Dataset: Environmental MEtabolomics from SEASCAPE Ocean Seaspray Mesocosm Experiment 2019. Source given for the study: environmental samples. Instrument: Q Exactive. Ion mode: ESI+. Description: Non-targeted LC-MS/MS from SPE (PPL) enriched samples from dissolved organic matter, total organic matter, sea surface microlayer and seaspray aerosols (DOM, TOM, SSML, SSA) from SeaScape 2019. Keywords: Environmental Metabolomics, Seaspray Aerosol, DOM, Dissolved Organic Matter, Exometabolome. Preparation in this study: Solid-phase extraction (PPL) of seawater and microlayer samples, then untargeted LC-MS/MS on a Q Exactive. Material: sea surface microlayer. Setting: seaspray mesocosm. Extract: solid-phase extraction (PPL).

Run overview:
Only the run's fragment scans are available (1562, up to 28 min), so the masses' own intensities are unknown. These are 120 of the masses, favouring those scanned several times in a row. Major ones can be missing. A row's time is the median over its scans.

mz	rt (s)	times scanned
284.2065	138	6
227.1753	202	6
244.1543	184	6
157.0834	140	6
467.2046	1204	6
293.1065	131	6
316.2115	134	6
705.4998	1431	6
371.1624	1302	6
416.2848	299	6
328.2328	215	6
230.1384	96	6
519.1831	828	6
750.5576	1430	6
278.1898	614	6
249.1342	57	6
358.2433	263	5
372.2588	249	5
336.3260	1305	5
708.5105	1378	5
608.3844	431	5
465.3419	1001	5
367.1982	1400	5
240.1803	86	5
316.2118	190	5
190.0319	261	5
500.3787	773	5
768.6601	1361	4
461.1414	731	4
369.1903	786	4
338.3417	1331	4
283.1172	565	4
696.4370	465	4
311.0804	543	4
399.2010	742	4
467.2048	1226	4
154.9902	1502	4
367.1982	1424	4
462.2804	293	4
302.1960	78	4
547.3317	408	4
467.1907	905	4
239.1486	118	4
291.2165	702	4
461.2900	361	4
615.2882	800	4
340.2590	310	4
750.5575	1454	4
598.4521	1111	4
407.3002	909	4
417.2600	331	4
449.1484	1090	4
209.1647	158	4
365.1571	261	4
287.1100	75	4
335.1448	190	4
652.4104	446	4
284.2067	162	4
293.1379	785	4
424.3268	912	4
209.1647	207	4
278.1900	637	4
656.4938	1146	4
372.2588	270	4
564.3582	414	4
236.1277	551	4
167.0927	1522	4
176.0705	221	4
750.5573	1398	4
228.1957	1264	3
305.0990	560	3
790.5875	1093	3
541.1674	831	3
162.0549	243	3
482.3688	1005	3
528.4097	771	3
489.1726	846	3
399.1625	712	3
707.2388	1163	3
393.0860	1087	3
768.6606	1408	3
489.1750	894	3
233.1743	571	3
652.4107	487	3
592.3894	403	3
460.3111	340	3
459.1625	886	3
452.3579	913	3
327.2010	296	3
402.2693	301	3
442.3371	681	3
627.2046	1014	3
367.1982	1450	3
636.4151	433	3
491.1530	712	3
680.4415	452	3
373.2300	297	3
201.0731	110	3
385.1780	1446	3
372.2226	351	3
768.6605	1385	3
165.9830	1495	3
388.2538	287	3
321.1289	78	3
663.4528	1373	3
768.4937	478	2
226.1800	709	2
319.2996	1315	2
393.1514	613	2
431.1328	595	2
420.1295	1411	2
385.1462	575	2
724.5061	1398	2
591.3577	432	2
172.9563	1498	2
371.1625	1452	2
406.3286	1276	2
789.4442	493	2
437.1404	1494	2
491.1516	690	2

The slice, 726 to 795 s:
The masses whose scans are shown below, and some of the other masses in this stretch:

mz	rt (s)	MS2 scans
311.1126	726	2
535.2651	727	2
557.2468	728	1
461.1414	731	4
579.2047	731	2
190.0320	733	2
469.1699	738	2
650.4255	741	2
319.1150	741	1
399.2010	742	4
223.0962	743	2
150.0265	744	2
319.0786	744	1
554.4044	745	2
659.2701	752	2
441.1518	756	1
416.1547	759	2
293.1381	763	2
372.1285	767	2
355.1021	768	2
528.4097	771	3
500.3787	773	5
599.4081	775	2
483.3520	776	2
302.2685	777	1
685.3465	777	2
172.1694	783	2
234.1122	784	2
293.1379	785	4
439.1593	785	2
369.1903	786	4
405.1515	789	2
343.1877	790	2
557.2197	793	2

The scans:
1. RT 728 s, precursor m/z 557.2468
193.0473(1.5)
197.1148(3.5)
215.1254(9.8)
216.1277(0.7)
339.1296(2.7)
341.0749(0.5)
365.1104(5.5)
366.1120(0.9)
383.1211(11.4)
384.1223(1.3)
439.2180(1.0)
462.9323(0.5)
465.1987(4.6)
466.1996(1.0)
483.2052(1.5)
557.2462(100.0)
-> Likely formula C27H38N2O9 ([M+Na]+, ion C27H38N2NaO9+). Another ion of the same compound would help confirm this. Confidence 0.71.
Fragment ions:
193.0473 C8H10NaO4+
197.1148 C9H18NaO3+
215.1254 C9H20NaO4+
339.1296 C17H20N2NaO4+
365.1104 C18H18N2NaO5+
383.1211 C18H20N2NaO6+
439.2180 C23H32N2NaO5+
465.1987 C24H30N2NaO6+
557.2462 C27H38N2NaO9+ precursor

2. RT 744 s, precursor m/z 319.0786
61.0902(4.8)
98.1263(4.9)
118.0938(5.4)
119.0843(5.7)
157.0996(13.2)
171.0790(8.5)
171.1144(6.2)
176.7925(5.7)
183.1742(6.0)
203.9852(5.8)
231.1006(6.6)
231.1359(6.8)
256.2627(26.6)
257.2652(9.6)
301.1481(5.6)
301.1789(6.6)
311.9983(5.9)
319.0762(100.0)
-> Ion formula C14H16NaO7+; adduct and structure open. Another ion of the same compound would help confirm this.

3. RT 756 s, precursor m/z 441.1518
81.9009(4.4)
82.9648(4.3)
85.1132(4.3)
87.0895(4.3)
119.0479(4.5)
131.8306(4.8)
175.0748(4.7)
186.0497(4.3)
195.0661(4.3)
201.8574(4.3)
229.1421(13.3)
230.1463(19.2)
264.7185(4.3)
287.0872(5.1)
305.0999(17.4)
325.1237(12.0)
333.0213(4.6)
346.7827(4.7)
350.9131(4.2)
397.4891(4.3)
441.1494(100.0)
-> Tentative composition C22H26NaO8+.

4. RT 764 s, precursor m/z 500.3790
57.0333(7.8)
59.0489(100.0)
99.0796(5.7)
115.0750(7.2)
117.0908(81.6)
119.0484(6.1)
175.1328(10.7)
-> [M+NH4]+ of C24H50O9, probably PPG (8), CC(O)COC(C)COC(C)COC(C)COC(C)COC(C)COC(C)COC(C)CO. Confidence 0.70. Class: Organooxygen compounds.
Fragment ions:
57.0333 C3H5O+
59.0489 C3H7O+
99.0796 C6H11O+
115.0750 C6H11O2+
117.0908 C6H13O2+
119.0484 C8H7O+
175.1328 C9H19O3+
Ranked candidates for C24H50O9 [M+NH4]+:
PPG (8), CC(O)COC(C)COC(C)COC(C)COC(C)COC(C)COC(C)COC(C)CO 70%
CC(O)COC(C)COC(C)COC(C)COCC(C)OCC(C)OCC(C)OCC(C)O 6%
none of these 24%

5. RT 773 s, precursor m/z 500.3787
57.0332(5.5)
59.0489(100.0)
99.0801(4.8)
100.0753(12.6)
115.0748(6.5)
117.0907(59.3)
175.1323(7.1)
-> [M+NH4]+ of C24H50O9, probably PPG (8), CC(O)COC(C)COC(C)COC(C)COC(C)COC(C)COC(C)COC(C)CO. Confidence 0.71. Class: Organooxygen compounds.
Fragment ions:
57.0332 C3H5O+
59.0489 C3H7O+
99.0801 C6H11O+
115.0748 C6H11O2+
117.0907 C6H13O2+
175.1323 C9H19O3+
Ranked candidates for C24H50O9 [M+NH4]+:
PPG (8), CC(O)COC(C)COC(C)COC(C)COC(C)COC(C)COC(C)COC(C)CO 71%
CC(O)COC(C)COC(C)COC(C)COCC(C)OCC(C)OCC(C)OCC(C)O 6%
none of these 23%

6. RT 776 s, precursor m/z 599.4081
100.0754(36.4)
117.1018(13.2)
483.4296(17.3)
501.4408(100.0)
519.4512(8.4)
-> Likely formula C32H58N2O6S ([M+H]+, ion C32H59N2O6S+). Confidence 0.82. Class: Steroids and steroid derivatives.
Fragment ions:
100.0754 C5H10NO+
117.1018 C5H13N2O+
501.4408 C32H57N2O2+
519.4512 C32H59N2O3+
Ranked candidates for C32H58N2O6S [M+H]+:
CC(=O)NCCCNC1CCC2(C)C(C1)CC(O)C1C2CCC2(C)C(C(C)CCC(OS(=O)(=O)O)C(C)C)CCC12 (in silico) 14%
none of these 86%

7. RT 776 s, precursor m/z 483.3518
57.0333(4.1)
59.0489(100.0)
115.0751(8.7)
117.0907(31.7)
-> This mass peaks at the same time as that of scan 4, and the two masses fit one molecule, C24H50O9, as [M+NH4]+ there and [M+H]+ here. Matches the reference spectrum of PPG (8). Formula C24H50O9, ion [M+H]+, structure CC(O)COC(C)COC(C)COC(C)COC(C)COC(C)COC(C)COC(C)CO. Compound class: Organic oxygen compounds > Organooxygen compounds.
Fragment ions:
57.0333 C3H5O+
59.0489 C3H7O+
115.0751 C6H11O2+
117.0907 C6H13O2+

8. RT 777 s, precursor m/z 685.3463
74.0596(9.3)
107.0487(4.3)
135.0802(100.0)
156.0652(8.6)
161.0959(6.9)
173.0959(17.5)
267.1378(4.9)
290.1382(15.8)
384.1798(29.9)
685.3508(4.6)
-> Likely formula C40H48N2O8 ([M+H]+, ion C40H49N2O8+). Confidence 0.89. Class: Benzene and substituted derivatives.
Fragment ions:
74.0596 C3H8NO+
107.0487 C7H7O+
135.0802 C9H11O+
156.0652 C7H10NO3+
161.0959 C11H13O+
173.0959 C12H13O+
267.1378 C18H19O2+
290.1382 C16H20NO4+
384.1798 C22H26NO5+
685.3508 C40H49N2O8+ precursor
Ranked candidates for C40H48N2O8 [M+H]+:
CC(C)(c1ccc(O)cc1)c1ccc(OCC(O)CNC(=O)CCC(=O)NCC(O)COc2ccc(C(C)(C)c3ccc(O)cc3)cc2)cc1 (in silico) 22%
none of these 78%

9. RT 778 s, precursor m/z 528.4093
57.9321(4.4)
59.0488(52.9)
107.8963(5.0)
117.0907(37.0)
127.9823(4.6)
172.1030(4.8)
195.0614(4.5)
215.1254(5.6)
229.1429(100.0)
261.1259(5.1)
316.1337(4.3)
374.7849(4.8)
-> Likely formula C26H54O9 ([M+NH4]+, ion C26H58NO9+). Confidence 0.90. Class: Organooxygen compounds.
Fragment ions:
59.0488 C3H7O+
117.0907 C6H13O2+
229.1429 C12H21O4+
Ranked candidates for C26H54O9 [M+NH4]+:
CCOC(C)COC(C)COC(C)COC(C)COC(C)COC(C)COC(C)COC(C)CO 43%
CCOCC(C)OCC(C)OCC(C)OCC(C)OCC(C)OCC(C)OCC(C)OCC(C)O 24%
none of these 33%

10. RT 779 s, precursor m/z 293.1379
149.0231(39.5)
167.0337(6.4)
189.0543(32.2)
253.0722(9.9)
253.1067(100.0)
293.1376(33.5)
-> Tentative composition C16H21O5+. Confidence 0.78.
Fragment ions:
149.0231 C8H5O3+
167.0337 C8H7O4+
189.0543 C11H9O3+
253.1067 C13H17O5+
293.1376 C16H21O5+ precursor

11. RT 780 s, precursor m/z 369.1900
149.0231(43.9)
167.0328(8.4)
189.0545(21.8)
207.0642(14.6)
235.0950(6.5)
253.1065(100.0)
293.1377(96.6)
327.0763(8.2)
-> Likely formula C19H28O7 ([M+H]+, ion C19H29O7+). Confidence 0.84.
Fragment ions:
149.0231 C8H5O3+
167.0328 C8H7O4+
189.0545 C11H9O3+
207.0642 C11H11O4+
235.0950 C13H15O4+
253.1065 C13H17O5+
293.1377 C16H21O5+

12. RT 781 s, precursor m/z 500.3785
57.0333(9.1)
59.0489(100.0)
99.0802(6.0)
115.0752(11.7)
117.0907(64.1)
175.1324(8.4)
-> [M+NH4]+ of C24H50O9, probably PPG (8), CC(O)COC(C)COC(C)COC(C)COC(C)COC(C)COC(C)COC(C)CO. Confidence 0.72. Class: Organooxygen compounds.
Fragment ions:
57.0333 C3H5O+
59.0489 C3H7O+
99.0802 C6H11O+
115.0752 C6H11O2+
117.0907 C6H13O2+
175.1324 C9H19O3+
Ranked candidates for C24H50O9 [M+NH4]+:
PPG (8), CC(O)COC(C)COC(C)COC(C)COC(C)COC(C)COC(C)COC(C)CO 72%
CC(O)COC(C)COC(C)COC(C)COCC(C)OCC(C)OCC(C)OCC(C)O 6%
none of these 22%

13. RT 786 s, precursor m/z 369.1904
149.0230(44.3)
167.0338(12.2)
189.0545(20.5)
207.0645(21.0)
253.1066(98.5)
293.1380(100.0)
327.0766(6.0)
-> Likely formula C19H28O7 ([M+H]+, ion C19H29O7+). Confidence 0.84.
Fragment ions:
149.0230 C8H5O3+
167.0338 C8H7O4+
189.0545 C11H9O3+
207.0645 C11H11O4+
253.1066 C13H17O5+
293.1380 C16H21O5+

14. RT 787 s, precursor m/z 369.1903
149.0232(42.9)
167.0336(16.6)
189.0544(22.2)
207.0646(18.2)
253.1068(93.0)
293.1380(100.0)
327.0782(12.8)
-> Likely formula C19H28O7 ([M+H]+, ion C19H29O7+). Confidence 0.84.
Fragment ions:
149.0232 C8H5O3+
167.0336 C8H7O4+
189.0544 C11H9O3+
207.0646 C11H11O4+
253.1068 C13H17O5+
293.1380 C16H21O5+

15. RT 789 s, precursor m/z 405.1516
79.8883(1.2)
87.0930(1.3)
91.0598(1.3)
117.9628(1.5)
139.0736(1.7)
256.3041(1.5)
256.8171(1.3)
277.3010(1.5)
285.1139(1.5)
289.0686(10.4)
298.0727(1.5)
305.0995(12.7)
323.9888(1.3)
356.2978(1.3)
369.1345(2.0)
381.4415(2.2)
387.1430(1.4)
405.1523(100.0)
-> Tentative composition C19H26NaO8+. This scan alone may not settle the call.

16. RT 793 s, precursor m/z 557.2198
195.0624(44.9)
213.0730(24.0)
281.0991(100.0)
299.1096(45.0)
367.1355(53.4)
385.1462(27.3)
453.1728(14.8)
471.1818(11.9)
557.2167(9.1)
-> [M+Na]+ of C24H38O13, probably CC(O)CC(=O)OC(C)CC(=O)OC(C)CC(=O)OC(C)CC(=O)OC(C)CC(=O)OC(C)CC(=O)O. Confidence 0.79. Class: Carboxylic acids and derivatives.
Fragment ions:
195.0624 C8H12NaO4+
213.0730 C8H14NaO5+
281.0991 C12H18NaO6+
299.1096 C12H20NaO7+
367.1355 C16H24NaO8+
385.1462 C16H26NaO9+
453.1728 C20H30NaO10+
471.1818 C20H32NaO11+
557.2167 C24H38NaO13+ precursor
Ranked candidates for C24H38O13 [M+Na]+:
CC(O)CC(=O)OC(C)CC(=O)OC(C)CC(=O)OC(C)CC(=O)OC(C)CC(=O)OC(C)CC(=O)O 79%
none of these 21%

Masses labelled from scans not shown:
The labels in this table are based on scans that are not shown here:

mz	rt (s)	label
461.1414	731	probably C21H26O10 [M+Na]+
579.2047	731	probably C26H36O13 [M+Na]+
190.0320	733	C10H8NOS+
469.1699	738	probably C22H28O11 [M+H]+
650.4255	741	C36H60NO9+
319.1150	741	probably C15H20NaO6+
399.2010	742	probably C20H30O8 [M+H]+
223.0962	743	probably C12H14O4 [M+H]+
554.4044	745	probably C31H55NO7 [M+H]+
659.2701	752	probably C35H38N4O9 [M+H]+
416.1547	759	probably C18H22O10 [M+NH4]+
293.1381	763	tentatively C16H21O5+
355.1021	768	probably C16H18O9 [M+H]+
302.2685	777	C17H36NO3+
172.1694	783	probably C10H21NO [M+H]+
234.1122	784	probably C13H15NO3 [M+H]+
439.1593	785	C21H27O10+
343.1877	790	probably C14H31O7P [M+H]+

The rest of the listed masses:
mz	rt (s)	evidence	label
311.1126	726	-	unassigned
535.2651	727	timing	probably [M+H]+ of the molecule that gives 557.2468 (C27H38N2O9)
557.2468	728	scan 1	probably C27H38N2O9 [M+Na]+
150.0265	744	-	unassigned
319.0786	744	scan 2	probably C14H16NaO7+
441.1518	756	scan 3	tentatively C22H26NaO8+
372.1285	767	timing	probably [M+NH4]+ of the molecule that gives 355.1021 (C16H18O9)
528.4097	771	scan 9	probably C26H54O9 [M+NH4]+
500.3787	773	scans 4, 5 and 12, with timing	probably [M+NH4]+ of the molecule that gives 483.3520 (putatively PPG (8)), usually a lab contaminant
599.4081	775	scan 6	probably C32H58N2O6S [M+H]+
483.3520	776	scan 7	putatively PPG (8), C24H50O9 [M+H]+, usually a lab contaminant
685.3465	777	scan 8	probably C40H48N2O8 [M+H]+
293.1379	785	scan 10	tentatively C16H21O5+
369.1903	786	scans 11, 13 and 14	probably C19H28O7 [M+H]+
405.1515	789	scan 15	tentatively C19H26NaO8+
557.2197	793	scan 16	likely CC(O)CC(=O)OC(C)CC(=O)OC(C)CC(=O)OC(C)CC(=O)OC(C)CC(=O)OC(C)CC(=O)O, C24H38O13 [M+Na]+, usually a lab contaminant

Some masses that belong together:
- At 728 s, 2 masses probably come from one molecule, C27H38N2O9: 557.2468 [M+Na]+ and 535.2651 [M+H]+.
- At 768 s, 2 masses probably come from one molecule, C16H18O9: 355.1021 [M+H]+ and 372.1285 [M+NH4]+.
- At 776 s, 2 masses probably come from one molecule, putatively PPG (8) (C24H50O9), usually a lab contaminant: 483.3520 [M+H]+ and 500.3787 [M+NH4]+.